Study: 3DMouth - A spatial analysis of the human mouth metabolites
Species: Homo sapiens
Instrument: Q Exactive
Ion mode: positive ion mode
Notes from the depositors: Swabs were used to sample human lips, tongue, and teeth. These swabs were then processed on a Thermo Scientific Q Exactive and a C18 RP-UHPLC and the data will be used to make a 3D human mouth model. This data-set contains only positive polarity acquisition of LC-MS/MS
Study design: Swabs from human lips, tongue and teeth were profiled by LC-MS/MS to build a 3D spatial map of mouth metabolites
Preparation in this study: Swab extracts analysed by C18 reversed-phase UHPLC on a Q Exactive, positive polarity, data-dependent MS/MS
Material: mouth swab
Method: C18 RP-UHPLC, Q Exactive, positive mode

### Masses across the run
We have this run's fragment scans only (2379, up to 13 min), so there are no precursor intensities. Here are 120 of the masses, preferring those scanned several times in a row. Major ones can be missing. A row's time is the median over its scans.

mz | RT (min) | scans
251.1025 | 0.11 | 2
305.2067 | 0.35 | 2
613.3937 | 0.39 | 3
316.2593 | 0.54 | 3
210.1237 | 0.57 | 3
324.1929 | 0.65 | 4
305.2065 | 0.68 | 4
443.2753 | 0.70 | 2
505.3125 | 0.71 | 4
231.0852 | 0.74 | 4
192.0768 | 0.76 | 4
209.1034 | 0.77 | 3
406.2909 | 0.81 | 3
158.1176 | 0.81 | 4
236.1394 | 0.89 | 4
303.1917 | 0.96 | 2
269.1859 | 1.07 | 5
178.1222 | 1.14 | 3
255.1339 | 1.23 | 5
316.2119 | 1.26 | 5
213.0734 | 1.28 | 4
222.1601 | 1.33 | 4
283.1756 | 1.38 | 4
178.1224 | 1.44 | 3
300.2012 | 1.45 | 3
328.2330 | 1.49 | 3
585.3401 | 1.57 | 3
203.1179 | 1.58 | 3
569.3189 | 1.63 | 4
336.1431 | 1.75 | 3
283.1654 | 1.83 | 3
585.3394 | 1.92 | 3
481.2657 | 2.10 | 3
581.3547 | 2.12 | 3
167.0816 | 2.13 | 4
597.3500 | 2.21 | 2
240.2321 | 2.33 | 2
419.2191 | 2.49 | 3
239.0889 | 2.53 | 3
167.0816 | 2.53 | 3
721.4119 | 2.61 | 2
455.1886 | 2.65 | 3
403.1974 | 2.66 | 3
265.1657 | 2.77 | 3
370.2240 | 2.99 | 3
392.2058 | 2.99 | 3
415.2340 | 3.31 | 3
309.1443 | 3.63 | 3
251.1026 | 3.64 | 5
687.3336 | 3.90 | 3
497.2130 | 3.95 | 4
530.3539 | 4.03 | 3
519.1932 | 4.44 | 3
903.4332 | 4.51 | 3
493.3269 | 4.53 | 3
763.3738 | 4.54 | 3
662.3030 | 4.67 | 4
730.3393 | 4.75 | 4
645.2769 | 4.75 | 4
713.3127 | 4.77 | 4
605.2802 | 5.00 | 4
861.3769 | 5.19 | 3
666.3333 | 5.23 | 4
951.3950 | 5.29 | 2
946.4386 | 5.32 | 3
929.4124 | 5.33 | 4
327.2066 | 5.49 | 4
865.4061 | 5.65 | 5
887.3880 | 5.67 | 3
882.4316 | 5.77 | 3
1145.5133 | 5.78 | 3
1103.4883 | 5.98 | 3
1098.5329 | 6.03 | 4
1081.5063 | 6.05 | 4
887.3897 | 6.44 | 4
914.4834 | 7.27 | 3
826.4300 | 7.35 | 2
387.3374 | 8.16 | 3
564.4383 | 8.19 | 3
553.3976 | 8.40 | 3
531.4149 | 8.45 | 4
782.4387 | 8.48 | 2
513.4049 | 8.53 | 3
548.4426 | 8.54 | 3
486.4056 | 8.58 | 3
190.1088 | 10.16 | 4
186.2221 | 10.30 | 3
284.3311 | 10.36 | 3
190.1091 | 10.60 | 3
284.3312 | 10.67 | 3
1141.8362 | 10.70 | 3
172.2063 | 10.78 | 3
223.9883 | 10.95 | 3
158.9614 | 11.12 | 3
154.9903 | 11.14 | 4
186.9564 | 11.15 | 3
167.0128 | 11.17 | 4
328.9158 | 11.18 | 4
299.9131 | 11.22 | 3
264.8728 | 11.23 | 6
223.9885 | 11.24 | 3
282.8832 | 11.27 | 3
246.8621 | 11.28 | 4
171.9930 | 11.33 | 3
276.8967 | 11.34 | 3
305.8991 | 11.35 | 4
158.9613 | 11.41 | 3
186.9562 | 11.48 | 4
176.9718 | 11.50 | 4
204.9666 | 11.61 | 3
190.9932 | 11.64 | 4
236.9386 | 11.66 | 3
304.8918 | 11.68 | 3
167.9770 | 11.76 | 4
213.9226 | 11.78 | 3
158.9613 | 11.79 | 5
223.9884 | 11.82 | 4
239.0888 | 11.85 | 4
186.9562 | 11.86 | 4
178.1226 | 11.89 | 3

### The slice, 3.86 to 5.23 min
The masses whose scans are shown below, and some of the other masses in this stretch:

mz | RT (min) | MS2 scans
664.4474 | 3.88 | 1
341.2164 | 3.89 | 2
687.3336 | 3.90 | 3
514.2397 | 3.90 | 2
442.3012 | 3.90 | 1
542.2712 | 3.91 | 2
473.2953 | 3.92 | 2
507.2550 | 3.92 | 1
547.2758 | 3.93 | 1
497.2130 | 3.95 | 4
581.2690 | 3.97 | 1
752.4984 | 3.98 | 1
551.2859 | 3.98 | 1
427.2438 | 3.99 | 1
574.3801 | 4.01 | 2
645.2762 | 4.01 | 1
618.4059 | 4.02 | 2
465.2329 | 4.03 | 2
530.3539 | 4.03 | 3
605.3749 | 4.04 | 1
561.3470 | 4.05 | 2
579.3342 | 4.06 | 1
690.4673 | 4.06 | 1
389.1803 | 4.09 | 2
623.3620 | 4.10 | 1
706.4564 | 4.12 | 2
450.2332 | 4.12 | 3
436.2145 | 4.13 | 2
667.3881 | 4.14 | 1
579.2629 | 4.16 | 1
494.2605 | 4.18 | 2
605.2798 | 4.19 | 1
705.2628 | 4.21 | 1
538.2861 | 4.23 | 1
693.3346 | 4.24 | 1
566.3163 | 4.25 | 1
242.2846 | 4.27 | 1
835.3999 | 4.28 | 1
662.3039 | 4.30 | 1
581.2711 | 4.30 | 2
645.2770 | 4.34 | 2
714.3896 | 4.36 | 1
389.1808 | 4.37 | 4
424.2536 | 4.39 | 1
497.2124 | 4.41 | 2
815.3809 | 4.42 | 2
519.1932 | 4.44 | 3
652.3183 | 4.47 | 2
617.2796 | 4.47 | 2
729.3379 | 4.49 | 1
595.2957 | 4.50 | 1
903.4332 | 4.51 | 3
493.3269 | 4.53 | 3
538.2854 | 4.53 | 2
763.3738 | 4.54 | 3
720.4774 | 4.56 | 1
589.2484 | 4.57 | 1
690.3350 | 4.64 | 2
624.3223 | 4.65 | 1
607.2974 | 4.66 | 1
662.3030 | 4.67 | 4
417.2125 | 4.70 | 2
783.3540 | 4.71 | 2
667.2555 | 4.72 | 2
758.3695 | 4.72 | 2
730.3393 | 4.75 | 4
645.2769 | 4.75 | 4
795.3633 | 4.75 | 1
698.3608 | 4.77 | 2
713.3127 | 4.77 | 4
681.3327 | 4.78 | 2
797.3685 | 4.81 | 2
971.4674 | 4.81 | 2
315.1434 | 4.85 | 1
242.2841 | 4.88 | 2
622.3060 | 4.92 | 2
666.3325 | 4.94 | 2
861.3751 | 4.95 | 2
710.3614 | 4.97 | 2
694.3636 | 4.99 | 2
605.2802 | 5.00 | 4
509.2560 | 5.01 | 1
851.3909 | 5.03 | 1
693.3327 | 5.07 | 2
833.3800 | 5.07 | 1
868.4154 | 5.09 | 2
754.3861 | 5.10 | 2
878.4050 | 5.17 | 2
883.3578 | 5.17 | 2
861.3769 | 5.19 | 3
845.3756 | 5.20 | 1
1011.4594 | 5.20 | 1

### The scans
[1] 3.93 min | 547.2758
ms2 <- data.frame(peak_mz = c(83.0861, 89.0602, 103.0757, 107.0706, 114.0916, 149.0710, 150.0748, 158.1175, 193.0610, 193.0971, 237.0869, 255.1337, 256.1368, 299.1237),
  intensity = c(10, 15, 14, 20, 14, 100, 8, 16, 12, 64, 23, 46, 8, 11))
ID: Likely formula C24H44O12 ([M+Na]+, ion C24H44NaO12+). Another ion of the same compound would help confirm this. Estimated probability 0.80.
Peak formulas, by exact mass:
83.0861 = C6H11+
89.0602 = C4H9O2+
103.0757 = C5H11O2+
107.0706 = C4H11O3+

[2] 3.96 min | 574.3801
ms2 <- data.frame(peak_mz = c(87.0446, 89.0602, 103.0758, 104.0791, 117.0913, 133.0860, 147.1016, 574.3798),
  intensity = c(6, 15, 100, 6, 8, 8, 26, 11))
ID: Tentatively C=CCOCCOCCOCCOCCOCCOCCOCCOCCOCCOCCOCCOC (C26H52O12, [M+NH4]+). Estimated probability 0.50. Class: Organooxygen compounds.
Candidates for C26H52O12 [M+NH4]+, with the chance of each:
0.50 C=CCOCCOCCOCCOCCOCCOCCOCCOCCOCCOCCOCCOC
0.06 COCCOCCOCCOCCOCCOCCOCCOCCOCCOCCOC1CCCCO1
0.05 COCCOCCOCCOCCOCCOCCOCCOCCOCCOCCC(=O)OC(C)(C)C
0.39 something else
Peak formulas, by exact mass:
87.0446 = C4H7O2+
89.0602 = C4H9O2+
103.0758 = C5H11O2+
117.0913 = C6H13O2+
133.0860 = C6H13O3+
147.1016 = C7H15O3+
574.3798 = precursor

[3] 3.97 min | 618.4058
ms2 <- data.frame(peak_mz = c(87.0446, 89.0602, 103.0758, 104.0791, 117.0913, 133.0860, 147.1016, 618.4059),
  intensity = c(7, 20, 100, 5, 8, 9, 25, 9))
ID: Tentatively C=CCOCCOCCOCCOCCOCCOCCOCCOCCOCCOCCOCCOCCOC (C28H56O13, [M+NH4]+). Estimated probability 0.57. Class: Organooxygen compounds.
Candidates for C28H56O13 [M+NH4]+, with the chance of each:
0.57 C=CCOCCOCCOCCOCCOCCOCCOCCOCCOCCOCCOCCOCCOC
0.05 COCCOCCOCCOCCOCCOCCOCCOCCOCCOCCOCCOC1CCCCO1
0.03 C=COCCCOCCOCCOCCOCCOCCOCCOCCOCCOCCOCCOCCOC
0.35 something else
Peak formulas, by exact mass:
87.0446 = C4H7O2+
89.0602 = C4H9O2+
103.0758 = C5H11O2+
117.0913 = C6H13O2+
133.0860 = C6H13O3+
147.1016 = C7H15O3+
618.4059 = precursor

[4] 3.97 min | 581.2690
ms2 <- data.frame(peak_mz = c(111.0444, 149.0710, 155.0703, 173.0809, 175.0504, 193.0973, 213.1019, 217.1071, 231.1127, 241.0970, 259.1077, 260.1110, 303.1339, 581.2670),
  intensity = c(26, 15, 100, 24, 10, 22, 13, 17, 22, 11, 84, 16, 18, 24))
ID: Candidate ion formulas, none certain: C28H41N2O11+ 0.18; C35H37N2O6+ 0.09.

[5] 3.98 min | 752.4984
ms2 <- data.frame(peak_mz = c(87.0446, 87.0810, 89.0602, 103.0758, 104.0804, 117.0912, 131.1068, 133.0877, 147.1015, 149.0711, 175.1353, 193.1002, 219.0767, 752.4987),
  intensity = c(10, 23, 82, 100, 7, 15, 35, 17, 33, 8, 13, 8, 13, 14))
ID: Likely formula C34H70O16 ([M+NH4]+, ion C34H74NO16+). Estimated probability 0.84. Class: Organooxygen compounds.
Candidates for C34H70O16 [M+NH4]+, with the chance of each:
0.24 CCCOCCOCCOCCOCCOCCOCCOCCOCCOCCOCCOCCOCCOCCOCCOCCOC
0.05 COCCOCCOCCOCCOCCOCCOCCOCCOCCOCCOCCOCCOCCOCCOCCOC(C)C (in silico)
0.71 something else
Peak formulas, by exact mass:
87.0446 = C4H7O2+
87.0810 = C5H11O+
89.0602 = C4H9O2+
103.0758 = C5H11O2+
117.0912 = C6H13O2+
131.1068 = C7H15O2+
133.0877 = C6H13O3+
147.1015 = C7H15O3+
175.1353 = C9H19O3+
193.1002 = C15H13+
752.4987 = precursor

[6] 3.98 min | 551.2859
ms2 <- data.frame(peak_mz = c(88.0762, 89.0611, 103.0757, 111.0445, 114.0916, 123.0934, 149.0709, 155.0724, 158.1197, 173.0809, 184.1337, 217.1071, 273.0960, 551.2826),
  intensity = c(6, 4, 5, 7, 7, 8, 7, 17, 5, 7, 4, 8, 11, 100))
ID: Likely formula C24H48O11 ([M+K]+, ion C24H48KO11+). Another ion of the same compound would help confirm this. Estimated probability 0.83.
Peak formulas, by exact mass:
89.0611 = C4H9O2+
103.0757 = C5H11O2+
111.0445 = C6H7O2+
173.0809 = C8H13O4+
217.1071 = C10H17O5+
273.0960 = C12H17O7+
551.2826 = precursor

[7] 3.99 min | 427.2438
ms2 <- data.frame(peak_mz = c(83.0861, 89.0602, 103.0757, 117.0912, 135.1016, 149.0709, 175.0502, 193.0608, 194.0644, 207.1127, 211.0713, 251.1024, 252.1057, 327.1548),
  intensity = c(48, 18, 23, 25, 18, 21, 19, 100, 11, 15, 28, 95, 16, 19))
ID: Tentative composition C21H35N2O7+. Estimated probability 0.81.
Peak formulas, by exact mass:
83.0861 = C6H11+
89.0602 = C4H9O2+
103.0757 = C5H11O2+
117.0912 = C6H13O2+
135.1016 = C6H15O3+
149.0709 = C8H9N2O+
175.0502 = C9H7N2O2+
193.0608 = C9H9N2O3+
207.1127 = C11H15N2O2+
211.0713 = C9H11N2O4+
251.1024 = C12H15N2O4+
327.1548 = C15H23N2O6+

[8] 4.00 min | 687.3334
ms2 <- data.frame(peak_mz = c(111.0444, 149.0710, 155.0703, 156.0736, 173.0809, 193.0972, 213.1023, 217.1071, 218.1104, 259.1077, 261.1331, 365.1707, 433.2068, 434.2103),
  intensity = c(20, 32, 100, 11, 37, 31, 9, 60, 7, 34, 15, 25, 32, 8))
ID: Tentative composition C32H51N2O14+. Estimated probability 0.85.
Peak formulas, by exact mass:
111.0444 = C6H7O2+
149.0710 = C8H9N2O+
173.0809 = C8H13O4+
193.0972 = C10H13N2O2+
213.1023 = C13H13N2O+
217.1071 = C10H17O5+
259.1077 = C14H15N2O3+
261.1331 = C12H21O6+
365.1707 = C18H25N2O6+

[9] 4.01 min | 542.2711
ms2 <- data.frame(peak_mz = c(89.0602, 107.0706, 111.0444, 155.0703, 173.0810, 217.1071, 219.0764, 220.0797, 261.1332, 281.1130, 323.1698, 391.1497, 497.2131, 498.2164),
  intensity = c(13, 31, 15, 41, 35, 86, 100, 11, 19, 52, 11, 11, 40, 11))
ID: Neutral losses: C2H7N to 497.2131. Small ions: 89.0602 C4H9O2+.

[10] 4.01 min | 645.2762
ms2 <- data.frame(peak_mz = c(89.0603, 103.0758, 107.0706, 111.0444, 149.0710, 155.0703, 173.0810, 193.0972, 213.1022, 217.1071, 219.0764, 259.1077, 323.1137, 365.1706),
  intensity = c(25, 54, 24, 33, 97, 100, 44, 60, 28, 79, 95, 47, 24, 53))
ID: Tentative composition C28H46NaO15+. Another ion of the same compound would help confirm this. Estimated probability 0.57.
Peak formulas, by exact mass:
89.0603 = C4H9O2+
103.0758 = C5H11O2+
107.0706 = C4H11O3+
111.0444 = C6H7O2+

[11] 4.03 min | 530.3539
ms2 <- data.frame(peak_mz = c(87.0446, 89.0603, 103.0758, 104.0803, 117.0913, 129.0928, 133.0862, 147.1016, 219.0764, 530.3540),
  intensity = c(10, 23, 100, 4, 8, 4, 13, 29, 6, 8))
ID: Appears at about the same time as scan 6, and the two masses fit one molecule, C24H48O11, as [M+K]+ there and [M+NH4]+ here. Tentatively C=CCOCCOCCOCCOCCOCCOCCOCCOCCOCCOCCOC (C24H48O11, [M+NH4]+). Estimated probability 0.54. Class: Organooxygen compounds.
Candidates for C24H48O11 [M+NH4]+, with the chance of each:
0.54 C=CCOCCOCCOCCOCCOCCOCCOCCOCCOCCOCCOC
0.03 C=COCCCOCCOCCOCCOCCOCCOCCOCCOCCOCCOC
0.43 something else
Peak formulas, by exact mass:
87.0446 = C4H7O2+
89.0603 = C4H9O2+
103.0758 = C5H11O2+
117.0913 = C6H13O2+
129.0928 = C7H13O2+
133.0862 = C6H13O3+
147.1016 = C7H15O3+
530.3540 = precursor

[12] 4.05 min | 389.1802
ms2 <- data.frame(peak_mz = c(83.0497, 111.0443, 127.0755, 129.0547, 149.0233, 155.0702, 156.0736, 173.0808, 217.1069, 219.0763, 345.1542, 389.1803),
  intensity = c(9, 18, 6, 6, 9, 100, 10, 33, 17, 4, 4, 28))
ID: Tentatively 1,4,7,14,17-pentaoxacyclotricosane-8,13,18,23-tetrone, O=C1CCCCC(=O)OCCOC(=O)CCCCC(=O)OCCOCCO1 (C18H28O9, [M+H]+). Estimated probability 0.65.
Candidates for C18H28O9 [M+H]+, with the chance of each:
0.65 1,4,7,14,17-pentaoxacyclotricosane-8,13,18,23-tetrone, O=C1CCCCC(=O)OCCOC(=O)CCCCC(=O)OCCOCCO1
0.35 something else
Peak formulas, by exact mass:
83.0497 = C5H7O+
111.0443 = C6H7O2+
127.0755 = C7H11O2+
129.0547 = C6H9O3+
149.0233 = C8H5O3+
173.0808 = C8H13O4+
217.1069 = C10H17O5+
345.1542 = C16H25O8+ loss of C2H4O
389.1803 = precursor

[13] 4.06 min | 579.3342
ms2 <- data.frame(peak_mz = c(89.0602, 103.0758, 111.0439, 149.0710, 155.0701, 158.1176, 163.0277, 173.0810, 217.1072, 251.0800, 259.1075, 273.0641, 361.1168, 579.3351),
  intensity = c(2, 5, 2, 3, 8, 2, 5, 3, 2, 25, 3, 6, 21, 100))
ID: Elutes with scan 2, and together they fit one molecule, C26H52O12, as [M+NH4]+ there and [M+Na]+ here. The ion is then C26H52NaO12+.

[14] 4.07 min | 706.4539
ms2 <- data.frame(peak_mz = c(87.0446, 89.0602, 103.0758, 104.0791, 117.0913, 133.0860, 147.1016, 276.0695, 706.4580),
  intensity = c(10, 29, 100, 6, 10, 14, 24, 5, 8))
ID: Tentative composition C32H68NO15+. Estimated probability 0.78.
Peak formulas, by exact mass:
87.0446 = C4H7O2+
89.0602 = C4H9O2+
103.0758 = C5H11O2+
117.0913 = C6H13O2+
133.0860 = C6H13O3+
147.1016 = C7H15O3+
706.4580 = precursor

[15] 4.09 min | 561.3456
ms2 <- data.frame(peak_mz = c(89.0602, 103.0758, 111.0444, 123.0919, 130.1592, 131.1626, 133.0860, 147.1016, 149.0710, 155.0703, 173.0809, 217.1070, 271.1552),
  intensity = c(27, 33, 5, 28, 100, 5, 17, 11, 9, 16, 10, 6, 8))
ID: The ion is C25H53O13+. A better scan would help confirm this. Much of the strong signal is not assigned to this ion.

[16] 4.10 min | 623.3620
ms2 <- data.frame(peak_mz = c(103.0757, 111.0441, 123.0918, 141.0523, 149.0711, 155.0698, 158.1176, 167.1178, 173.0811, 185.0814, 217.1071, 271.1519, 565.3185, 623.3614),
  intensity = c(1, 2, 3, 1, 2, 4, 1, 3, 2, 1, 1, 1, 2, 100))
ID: Elutes with scan 3, and together they fit one molecule, C28H56O13, as [M+NH4]+ there and [M+Na]+ here. That would make the ion C28H56NaO13+.
Candidates for C28H56O13 [M+Na]+, with the chance of each:
0.27 C=CCOCCOCCOCCOCCOCCOCCOCCOCCOCCOCCOCCOCCOC
0.73 something else
Peak formulas, by exact mass:
103.0757 = C5H11O2+
111.0441 = C6H7O2+
141.0523 = C5H10NaO3+
173.0811 = C8H13O4+
185.0814 = C9H13O4+
623.3614 = precursor

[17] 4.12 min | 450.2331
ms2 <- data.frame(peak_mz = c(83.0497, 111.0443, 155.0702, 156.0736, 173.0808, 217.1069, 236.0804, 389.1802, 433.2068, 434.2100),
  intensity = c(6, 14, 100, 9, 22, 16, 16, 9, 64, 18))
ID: Likely 1,4,7,14,17,20-hexaoxacyclohexacosane-8,13,21,26-tetrone, O=C1CCCCC(=O)OCCOCCOC(=O)CCCCC(=O)OCCOCCO1 (C20H32O10, [M+NH4]+). Estimated probability 0.74. Class: Carboxylic acids and derivatives.
Candidates for C20H32O10 [M+NH4]+, with the chance of each:
0.74 1,4,7,14,17,20-hexaoxacyclohexacosane-8,13,21,26-tetrone, O=C1CCCCC(=O)OCCOCCOC(=O)CCCCC(=O)OCCOCCO1
0.26 something else
Peak formulas, by exact mass:
83.0497 = C5H7O+
111.0443 = C6H7O2+
173.0808 = C8H13O4+
217.1069 = C10H17O5+
389.1802 = C18H29O9+ loss of C2H7NO
433.2068 = C20H33O10+ loss of NH3

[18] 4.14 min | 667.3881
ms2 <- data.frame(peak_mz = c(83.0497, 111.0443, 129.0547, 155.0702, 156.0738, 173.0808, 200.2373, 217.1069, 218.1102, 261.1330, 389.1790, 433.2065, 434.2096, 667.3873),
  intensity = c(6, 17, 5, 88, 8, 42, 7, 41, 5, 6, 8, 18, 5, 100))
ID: Tentative composition C30H60NaO14+. A better scan would help confirm this. Estimated probability 0.73.
Candidates for C30H60O14 [M+Na]+, with the chance of each:
0.21 C=CCOCCOCCOCCOCCOCCOCCOCCOCCOCCOCCOCCOCCOCCOC
0.79 something else
Peak formulas, by exact mass:
83.0497 = C5H7O+
111.0443 = C6H7O2+
129.0547 = C6H9O3+
389.1790 = C16H30NaO9+
433.2065 = C18H34NaO10+
667.3873 = precursor

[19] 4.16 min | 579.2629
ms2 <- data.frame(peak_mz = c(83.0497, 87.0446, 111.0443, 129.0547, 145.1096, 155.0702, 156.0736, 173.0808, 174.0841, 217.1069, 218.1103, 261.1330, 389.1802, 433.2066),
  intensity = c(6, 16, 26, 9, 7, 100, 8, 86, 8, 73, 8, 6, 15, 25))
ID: Likely formula C26H42O14 ([M+H]+, ion C26H43O14+). Estimated probability 0.72.
Candidates for C26H42O14 [M+H]+, with the chance of each:
0.18 O=C(O)CCCCC(=O)OCCOCCOC(=O)CCCCC(=O)OCCOCCOC(=O)CCCCC(=O)O (in silico)
0.82 something else
Peak formulas, by exact mass:
83.0497 = C5H7O+
87.0446 = C4H7O2+
111.0443 = C6H7O2+
129.0547 = C6H9O3+
173.0808 = C8H13O4+
217.1069 = C10H17O5+
261.1330 = C12H21O6+
389.1802 = C18H29O9+
433.2066 = C20H33O10+

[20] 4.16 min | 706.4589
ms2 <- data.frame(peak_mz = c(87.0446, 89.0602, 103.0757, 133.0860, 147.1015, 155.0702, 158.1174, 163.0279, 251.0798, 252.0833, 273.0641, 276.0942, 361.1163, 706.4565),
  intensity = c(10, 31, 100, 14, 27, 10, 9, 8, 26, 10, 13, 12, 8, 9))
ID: Tentative composition C32H68NO15+. A better scan would help confirm this. Estimated probability 0.76.
Peak formulas, by exact mass:
87.0446 = C4H7O2+
89.0602 = C4H9O2+
103.0757 = C5H11O2+
133.0860 = C6H13O3+
147.1015 = C7H15O3+
158.1174 = C8H16NO2+
276.0942 = C7H18NO10+
361.1163 = C15H21O10+
706.4565 = precursor

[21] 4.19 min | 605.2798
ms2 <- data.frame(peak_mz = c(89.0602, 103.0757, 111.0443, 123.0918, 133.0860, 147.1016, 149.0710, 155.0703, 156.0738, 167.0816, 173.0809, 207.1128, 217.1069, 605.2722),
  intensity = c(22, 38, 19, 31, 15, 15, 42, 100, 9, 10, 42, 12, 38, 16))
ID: Tentative composition C28H45O14+. A better scan would help confirm this. Estimated probability 0.72.
Peak formulas, by exact mass:
89.0602 = C4H9O2+
103.0757 = C5H11O2+
111.0443 = C6H7O2+
133.0860 = C6H13O3+
147.1016 = C7H15O3+
173.0809 = C8H13O4+
217.1069 = C10H17O5+

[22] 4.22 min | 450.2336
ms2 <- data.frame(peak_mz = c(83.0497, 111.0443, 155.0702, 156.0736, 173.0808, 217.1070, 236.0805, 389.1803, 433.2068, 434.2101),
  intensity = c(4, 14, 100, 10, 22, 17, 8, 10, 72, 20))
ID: Likely 1,4,7,14,17,20-hexaoxacyclohexacosane-8,13,21,26-tetrone, O=C1CCCCC(=O)OCCOCCOC(=O)CCCCC(=O)OCCOCCO1 (C20H32O10, [M+NH4]+). Estimated probability 0.74. Class: Carboxylic acids and derivatives.
Candidates for C20H32O10 [M+NH4]+, with the chance of each:
0.74 1,4,7,14,17,20-hexaoxacyclohexacosane-8,13,21,26-tetrone, O=C1CCCCC(=O)OCCOCCOC(=O)CCCCC(=O)OCCOCCO1
0.26 something else
Peak formulas, by exact mass:
83.0497 = C5H7O+
111.0443 = C6H7O2+
173.0808 = C8H13O4+
217.1070 = C10H17O5+
389.1803 = C18H29O9+ loss of C2H7NO
433.2068 = C20H33O10+ loss of NH3

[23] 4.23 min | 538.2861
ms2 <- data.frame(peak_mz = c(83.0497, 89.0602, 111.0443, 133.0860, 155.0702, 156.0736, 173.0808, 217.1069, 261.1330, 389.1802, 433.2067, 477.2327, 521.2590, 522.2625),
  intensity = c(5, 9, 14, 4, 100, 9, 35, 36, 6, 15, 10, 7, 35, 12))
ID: Likely formula C24H40O12 ([M+NH4]+, ion C24H44NO12+). Estimated probability 0.88. Class: Carboxylic acids and derivatives.
Peak formulas, by exact mass:
83.0497 = C5H7O+
89.0602 = C4H9O2+
111.0443 = C6H7O2+
133.0860 = C6H13O3+
173.0808 = C8H13O4+
217.1069 = C10H17O5+
261.1330 = C12H21O6+
389.1802 = C18H29O9+
433.2067 = C20H33O10+
477.2327 = C22H37O11+ loss of C2H7NO
521.2590 = C24H41O12+ loss of NH3

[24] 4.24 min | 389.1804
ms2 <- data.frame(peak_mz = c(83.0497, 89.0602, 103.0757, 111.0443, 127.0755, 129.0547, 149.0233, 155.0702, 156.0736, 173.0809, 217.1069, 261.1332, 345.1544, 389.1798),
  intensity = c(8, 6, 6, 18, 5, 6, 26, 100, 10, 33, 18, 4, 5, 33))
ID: Tentative composition C18H29O9+. May be an in-source fragment. Estimated probability 0.85.
Peak formulas, by exact mass:
83.0497 = C5H7O+
89.0602 = C4H9O2+
103.0757 = C5H11O2+
111.0443 = C6H7O2+
127.0755 = C7H11O2+
129.0547 = C6H9O3+
149.0233 = C8H5O3+
173.0809 = C8H13O4+
217.1069 = C10H17O5+
261.1332 = C12H21O6+
345.1544 = C16H25O8+ loss of C2H4O
389.1798 = precursor

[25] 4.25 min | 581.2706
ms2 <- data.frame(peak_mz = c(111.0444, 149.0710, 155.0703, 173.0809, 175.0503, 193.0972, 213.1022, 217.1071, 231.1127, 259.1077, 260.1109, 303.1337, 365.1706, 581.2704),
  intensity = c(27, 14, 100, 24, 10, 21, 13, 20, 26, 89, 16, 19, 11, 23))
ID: Candidate ion formulas, none certain: C28H41N2O11+ 0.26.

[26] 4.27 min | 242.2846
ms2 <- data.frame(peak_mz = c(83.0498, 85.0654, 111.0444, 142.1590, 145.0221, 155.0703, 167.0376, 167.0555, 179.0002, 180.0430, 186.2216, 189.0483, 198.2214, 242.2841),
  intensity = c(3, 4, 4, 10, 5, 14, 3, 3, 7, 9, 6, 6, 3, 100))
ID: Tentative composition C16H36N+.

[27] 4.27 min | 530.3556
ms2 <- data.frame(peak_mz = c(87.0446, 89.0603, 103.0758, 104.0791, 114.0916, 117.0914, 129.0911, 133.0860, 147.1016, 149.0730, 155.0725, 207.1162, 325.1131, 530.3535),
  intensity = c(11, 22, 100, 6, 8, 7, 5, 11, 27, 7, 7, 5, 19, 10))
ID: This mass peaks at the same time as that of scan 6, and together they fit one molecule, C24H48O11, as [M+K]+ there and [M+NH4]+ here. Tentatively C=CCOCCOCCOCCOCCOCCOCCOCCOCCOCCOCCOC (C24H48O11, [M+NH4]+). Estimated probability 0.52.
Candidates for C24H48O11 [M+NH4]+, with the chance of each:
0.52 C=CCOCCOCCOCCOCCOCCOCCOCCOCCOCCOCCOC
0.03 C=COCCCOCCOCCOCCOCCOCCOCCOCCOCCOCCOC
0.45 something else
Peak formulas, by exact mass:
87.0446 = C4H7O2+
89.0603 = C4H9O2+
103.0758 = C5H11O2+
117.0914 = C6H13O2+
129.0911 = C7H13O2+
133.0860 = C6H13O3+
147.1016 = C7H15O3+
207.1162 = C16H15+
530.3535 = precursor

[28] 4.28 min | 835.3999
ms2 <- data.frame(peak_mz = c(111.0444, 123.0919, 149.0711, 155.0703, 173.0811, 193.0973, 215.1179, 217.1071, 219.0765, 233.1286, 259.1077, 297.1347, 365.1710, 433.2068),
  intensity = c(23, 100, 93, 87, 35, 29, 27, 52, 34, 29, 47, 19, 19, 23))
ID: Unassigned.

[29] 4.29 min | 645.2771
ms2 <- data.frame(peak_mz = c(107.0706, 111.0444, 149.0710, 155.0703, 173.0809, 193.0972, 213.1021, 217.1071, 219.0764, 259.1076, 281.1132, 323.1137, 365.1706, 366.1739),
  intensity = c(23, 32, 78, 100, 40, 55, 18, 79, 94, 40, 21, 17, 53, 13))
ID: Tentative composition C28H46NaO15+. Another ion of the same compound would help confirm this. Estimated probability 0.54.
Peak formulas, by exact mass:
107.0706 = C4H11O3+
111.0444 = C6H7O2+

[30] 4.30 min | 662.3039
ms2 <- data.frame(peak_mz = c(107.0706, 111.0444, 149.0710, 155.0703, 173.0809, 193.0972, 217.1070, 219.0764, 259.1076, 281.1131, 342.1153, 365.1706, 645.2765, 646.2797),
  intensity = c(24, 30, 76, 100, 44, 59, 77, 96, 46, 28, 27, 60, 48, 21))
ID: Tentative composition C31H44N5O11+. Estimated probability 0.63.
Peak formulas, by exact mass:
107.0706 = C4H11O3+
111.0444 = C6H7O2+
149.0710 = C8H9N2O+
193.0972 = C10H13N2O2+
219.0764 = C11H11N2O3+
259.1076 = C14H15N2O3+
645.2765 = C31H41N4O11+ loss of NH3

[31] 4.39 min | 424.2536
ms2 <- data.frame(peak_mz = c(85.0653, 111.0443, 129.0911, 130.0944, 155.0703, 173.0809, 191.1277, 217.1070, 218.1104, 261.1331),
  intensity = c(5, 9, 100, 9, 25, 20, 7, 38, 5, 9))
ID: Likely formula C19H34O9 ([M+NH4]+, ion C19H38NO9+). Estimated probability 0.87.
Peak formulas, by exact mass:
85.0653 = C5H9O+
111.0443 = C6H7O2+
129.0911 = C7H13O2+
173.0809 = C8H13O4+
191.1277 = C9H19O4+
217.1070 = C10H17O5+
261.1331 = C12H21O6+

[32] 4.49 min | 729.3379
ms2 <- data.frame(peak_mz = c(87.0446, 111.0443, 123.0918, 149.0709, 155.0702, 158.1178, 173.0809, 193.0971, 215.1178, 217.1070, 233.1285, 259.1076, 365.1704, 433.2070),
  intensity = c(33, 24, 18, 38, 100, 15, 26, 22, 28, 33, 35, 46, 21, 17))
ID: Candidate ion formulas, none certain: C41H49N2O10+ 0.16. Small ions: 87.0446 C4H7O2+.

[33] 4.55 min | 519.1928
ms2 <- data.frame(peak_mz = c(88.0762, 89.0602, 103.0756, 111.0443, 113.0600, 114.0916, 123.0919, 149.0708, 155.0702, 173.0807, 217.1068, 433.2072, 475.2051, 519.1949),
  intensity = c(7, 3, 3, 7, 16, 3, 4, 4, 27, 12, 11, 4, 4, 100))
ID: Neutral losses: CO2 to 475.2051. Small ions: 89.0602 C4H9O2+, 88.0762 C4H10NO+.

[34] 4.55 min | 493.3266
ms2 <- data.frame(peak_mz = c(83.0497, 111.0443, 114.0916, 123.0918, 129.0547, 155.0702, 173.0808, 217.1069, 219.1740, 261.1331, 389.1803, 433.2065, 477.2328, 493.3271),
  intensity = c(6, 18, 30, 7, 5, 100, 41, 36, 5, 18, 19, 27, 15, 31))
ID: Likely formula C27H44N2O6 ([M+H]+, ion C27H45N2O6+). Estimated probability 0.80.
Peak formulas, by exact mass:
83.0497 = C5H7O+
111.0443 = C6H7O2+
114.0916 = C6H12NO+
123.0918 = C7H11N2+
129.0547 = C6H9O3+
173.0808 = C8H13O4+
217.1069 = C10H17O5+
219.1740 = C15H23O+
261.1331 = C12H21O6+
493.3271 = precursor

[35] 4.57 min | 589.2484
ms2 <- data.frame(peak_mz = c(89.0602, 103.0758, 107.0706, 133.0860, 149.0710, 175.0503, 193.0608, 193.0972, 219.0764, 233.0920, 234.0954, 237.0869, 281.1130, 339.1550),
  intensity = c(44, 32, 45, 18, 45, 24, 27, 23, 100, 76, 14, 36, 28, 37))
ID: Small ions: 89.0602 C4H9O2+.

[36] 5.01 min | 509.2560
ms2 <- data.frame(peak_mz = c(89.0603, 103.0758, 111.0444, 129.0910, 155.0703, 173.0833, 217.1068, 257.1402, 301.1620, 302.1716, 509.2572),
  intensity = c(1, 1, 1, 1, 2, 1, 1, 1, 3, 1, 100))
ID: Candidate ion formulas, none certain: C30H37O7+ 0.26. Small ions: 89.0603 C4H9O2+.

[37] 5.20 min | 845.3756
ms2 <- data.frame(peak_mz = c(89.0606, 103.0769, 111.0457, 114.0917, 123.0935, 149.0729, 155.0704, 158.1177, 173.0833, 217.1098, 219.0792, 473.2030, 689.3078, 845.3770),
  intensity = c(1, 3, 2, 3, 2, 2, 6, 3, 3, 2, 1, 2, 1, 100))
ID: Small ions: 123.0935 C7H11N2+, 89.0606 C4H9O2+.

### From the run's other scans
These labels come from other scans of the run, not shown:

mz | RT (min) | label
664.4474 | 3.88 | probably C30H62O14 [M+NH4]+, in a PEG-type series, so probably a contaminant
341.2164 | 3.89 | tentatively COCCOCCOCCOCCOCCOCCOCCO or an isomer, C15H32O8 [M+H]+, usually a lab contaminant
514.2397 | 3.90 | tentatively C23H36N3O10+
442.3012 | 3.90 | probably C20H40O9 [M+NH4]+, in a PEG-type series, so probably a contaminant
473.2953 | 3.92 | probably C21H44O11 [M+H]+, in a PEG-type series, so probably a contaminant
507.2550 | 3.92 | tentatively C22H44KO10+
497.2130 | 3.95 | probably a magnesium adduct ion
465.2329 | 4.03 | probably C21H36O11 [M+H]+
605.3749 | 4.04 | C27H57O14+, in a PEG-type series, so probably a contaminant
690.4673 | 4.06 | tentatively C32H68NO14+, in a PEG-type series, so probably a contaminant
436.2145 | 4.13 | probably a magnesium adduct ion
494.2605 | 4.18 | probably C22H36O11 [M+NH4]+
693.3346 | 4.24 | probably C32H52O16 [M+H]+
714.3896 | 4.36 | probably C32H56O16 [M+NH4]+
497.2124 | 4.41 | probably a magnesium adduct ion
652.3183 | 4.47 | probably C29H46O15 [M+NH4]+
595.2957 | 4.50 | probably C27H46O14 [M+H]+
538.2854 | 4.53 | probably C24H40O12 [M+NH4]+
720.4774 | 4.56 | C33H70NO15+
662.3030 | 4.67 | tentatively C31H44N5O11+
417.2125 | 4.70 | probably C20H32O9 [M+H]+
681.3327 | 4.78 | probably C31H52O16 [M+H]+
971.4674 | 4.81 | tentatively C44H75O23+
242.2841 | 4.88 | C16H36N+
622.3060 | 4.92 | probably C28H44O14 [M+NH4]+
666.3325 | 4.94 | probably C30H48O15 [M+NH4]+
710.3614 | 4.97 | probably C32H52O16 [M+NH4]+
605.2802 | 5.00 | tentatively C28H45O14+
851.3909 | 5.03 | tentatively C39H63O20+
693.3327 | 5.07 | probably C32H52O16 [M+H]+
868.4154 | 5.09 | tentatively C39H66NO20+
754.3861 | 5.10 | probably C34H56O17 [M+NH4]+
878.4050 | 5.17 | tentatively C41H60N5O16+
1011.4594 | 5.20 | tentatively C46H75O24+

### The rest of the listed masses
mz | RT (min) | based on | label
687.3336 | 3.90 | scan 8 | tentatively C32H51N2O14+
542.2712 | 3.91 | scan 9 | not assigned
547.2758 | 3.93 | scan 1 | probably C24H44O12 [M+Na]+
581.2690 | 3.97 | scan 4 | not assigned
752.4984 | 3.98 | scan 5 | probably C34H70O16 [M+NH4]+
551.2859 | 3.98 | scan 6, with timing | probably [M+K]+ of the molecule that gives 530.3539 (tentatively C=CCOCCOCCOCCOCCOCCOCCOCCOCCOCCOCCOC), usually a lab contaminant
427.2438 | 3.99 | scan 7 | tentatively C21H35N2O7+
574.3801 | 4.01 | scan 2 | tentatively C=CCOCCOCCOCCOCCOCCOCCOCCOCCOCCOCCOCCOC, C26H52O12 [M+NH4]+, usually a lab contaminant
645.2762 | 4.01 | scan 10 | tentatively C28H46NaO15+
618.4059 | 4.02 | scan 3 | tentatively C=CCOCCOCCOCCOCCOCCOCCOCCOCCOCCOCCOCCOCCOC, C28H56O13 [M+NH4]+, usually a lab contaminant
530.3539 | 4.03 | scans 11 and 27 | tentatively C=CCOCCOCCOCCOCCOCCOCCOCCOCCOCCOCCOC, C24H48O11 [M+NH4]+, usually a lab contaminant
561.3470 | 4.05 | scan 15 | probably C25H53O13+ (the spectrum may be mixed), in a PEG-type series, so probably a contaminant
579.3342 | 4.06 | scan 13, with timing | probably [M+Na]+ of the molecule that gives 574.3801 (tentatively C=CCOCCOCCOCCOCCOCCOCCOCCOCCOCCOCCOCCOC), usually a lab contaminant
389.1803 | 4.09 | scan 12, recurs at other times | tentatively 1,4,7,14,17-pentaoxacyclotricosane-8,13,18,23-tetrone, C18H28O9 [M+H]+, usually a lab contaminant (perhaps background, or a peak's tail)
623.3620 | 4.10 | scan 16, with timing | probably [M+Na]+ of the molecule that gives 618.4059 (tentatively C=CCOCCOCCOCCOCCOCCOCCOCCOCCOCCOCCOCCOCCOC), usually a lab contaminant
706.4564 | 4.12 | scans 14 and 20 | tentatively C32H68NO15+, in a PEG-type series, so probably a contaminant
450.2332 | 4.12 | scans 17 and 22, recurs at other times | likely 1,4,7,14,17,20-hexaoxacyclohexacosane-8,13,21,26-tetrone, C20H32O10 [M+NH4]+, usually a lab contaminant (perhaps background, or a peak's tail)
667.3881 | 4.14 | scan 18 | tentatively C30H60NaO14+
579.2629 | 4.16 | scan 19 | probably C26H42O14 [M+H]+
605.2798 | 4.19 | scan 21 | tentatively C28H45O14+
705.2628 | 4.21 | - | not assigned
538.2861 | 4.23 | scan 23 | probably C24H40O12 [M+NH4]+
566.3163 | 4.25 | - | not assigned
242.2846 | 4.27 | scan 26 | tentatively C16H36N+
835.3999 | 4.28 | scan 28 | not assigned
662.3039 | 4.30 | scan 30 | tentatively C31H44N5O11+
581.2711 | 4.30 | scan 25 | not assigned
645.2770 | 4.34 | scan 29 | tentatively C28H46NaO15+
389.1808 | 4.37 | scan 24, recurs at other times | tentatively C18H29O9+ (perhaps background, or a peak's tail)
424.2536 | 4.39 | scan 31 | probably C19H34O9 [M+NH4]+
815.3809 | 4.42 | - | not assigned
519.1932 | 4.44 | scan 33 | not assigned
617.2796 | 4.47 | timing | probably [M+Na]+ of the molecule that gives 595.2957 (C27H46O14)
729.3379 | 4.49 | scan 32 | not assigned
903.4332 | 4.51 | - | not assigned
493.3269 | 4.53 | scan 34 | probably C27H44N2O6 [M+H]+
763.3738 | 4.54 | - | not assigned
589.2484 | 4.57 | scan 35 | not assigned
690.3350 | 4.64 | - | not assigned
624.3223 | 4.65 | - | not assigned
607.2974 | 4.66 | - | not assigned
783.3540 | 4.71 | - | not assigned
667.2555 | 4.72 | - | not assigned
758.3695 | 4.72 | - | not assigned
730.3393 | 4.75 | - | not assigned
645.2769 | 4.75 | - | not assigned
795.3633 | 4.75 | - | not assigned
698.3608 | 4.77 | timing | probably [M+NH4]+ of the molecule that gives 681.3327 (C31H52O16)
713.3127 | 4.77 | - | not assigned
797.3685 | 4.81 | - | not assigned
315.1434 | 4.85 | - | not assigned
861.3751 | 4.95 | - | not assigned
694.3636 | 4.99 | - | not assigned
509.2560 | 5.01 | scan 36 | not assigned
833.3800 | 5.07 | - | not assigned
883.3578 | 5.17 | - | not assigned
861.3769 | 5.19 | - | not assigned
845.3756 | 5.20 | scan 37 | not assigned

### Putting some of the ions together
- At 4.01 min, 2 masses probably come from one molecule, tentatively C=CCOCCOCCOCCOCCOCCOCCOCCOCCOCCOCCOCCOC (C26H52O12), usually a lab contaminant: 574.3801 [M+NH4]+ and 579.3342 [M+Na]+.
- At 4.02 min, 2 masses probably come from one molecule, tentatively C=CCOCCOCCOCCOCCOCCOCCOCCOCCOCCOCCOCCOCCOC (C28H56O13), usually a lab contaminant: 618.4059 [M+NH4]+ and 623.3620 [M+Na]+.
- At 4.03 min, 2 masses probably come from one molecule, tentatively C=CCOCCOCCOCCOCCOCCOCCOCCOCCOCCOCCOC (C24H48O11), usually a lab contaminant: 530.3539 [M+NH4]+ and 551.2859 [M+K]+.
- At 4.50 min, 2 masses probably come from one molecule, C27H46O14: 595.2957 [M+H]+ and 617.2796 [M+Na]+.
- At 4.78 min, 2 masses probably come from one molecule, C31H52O16: 681.3327 [M+H]+ and 698.3608 [M+NH4]+.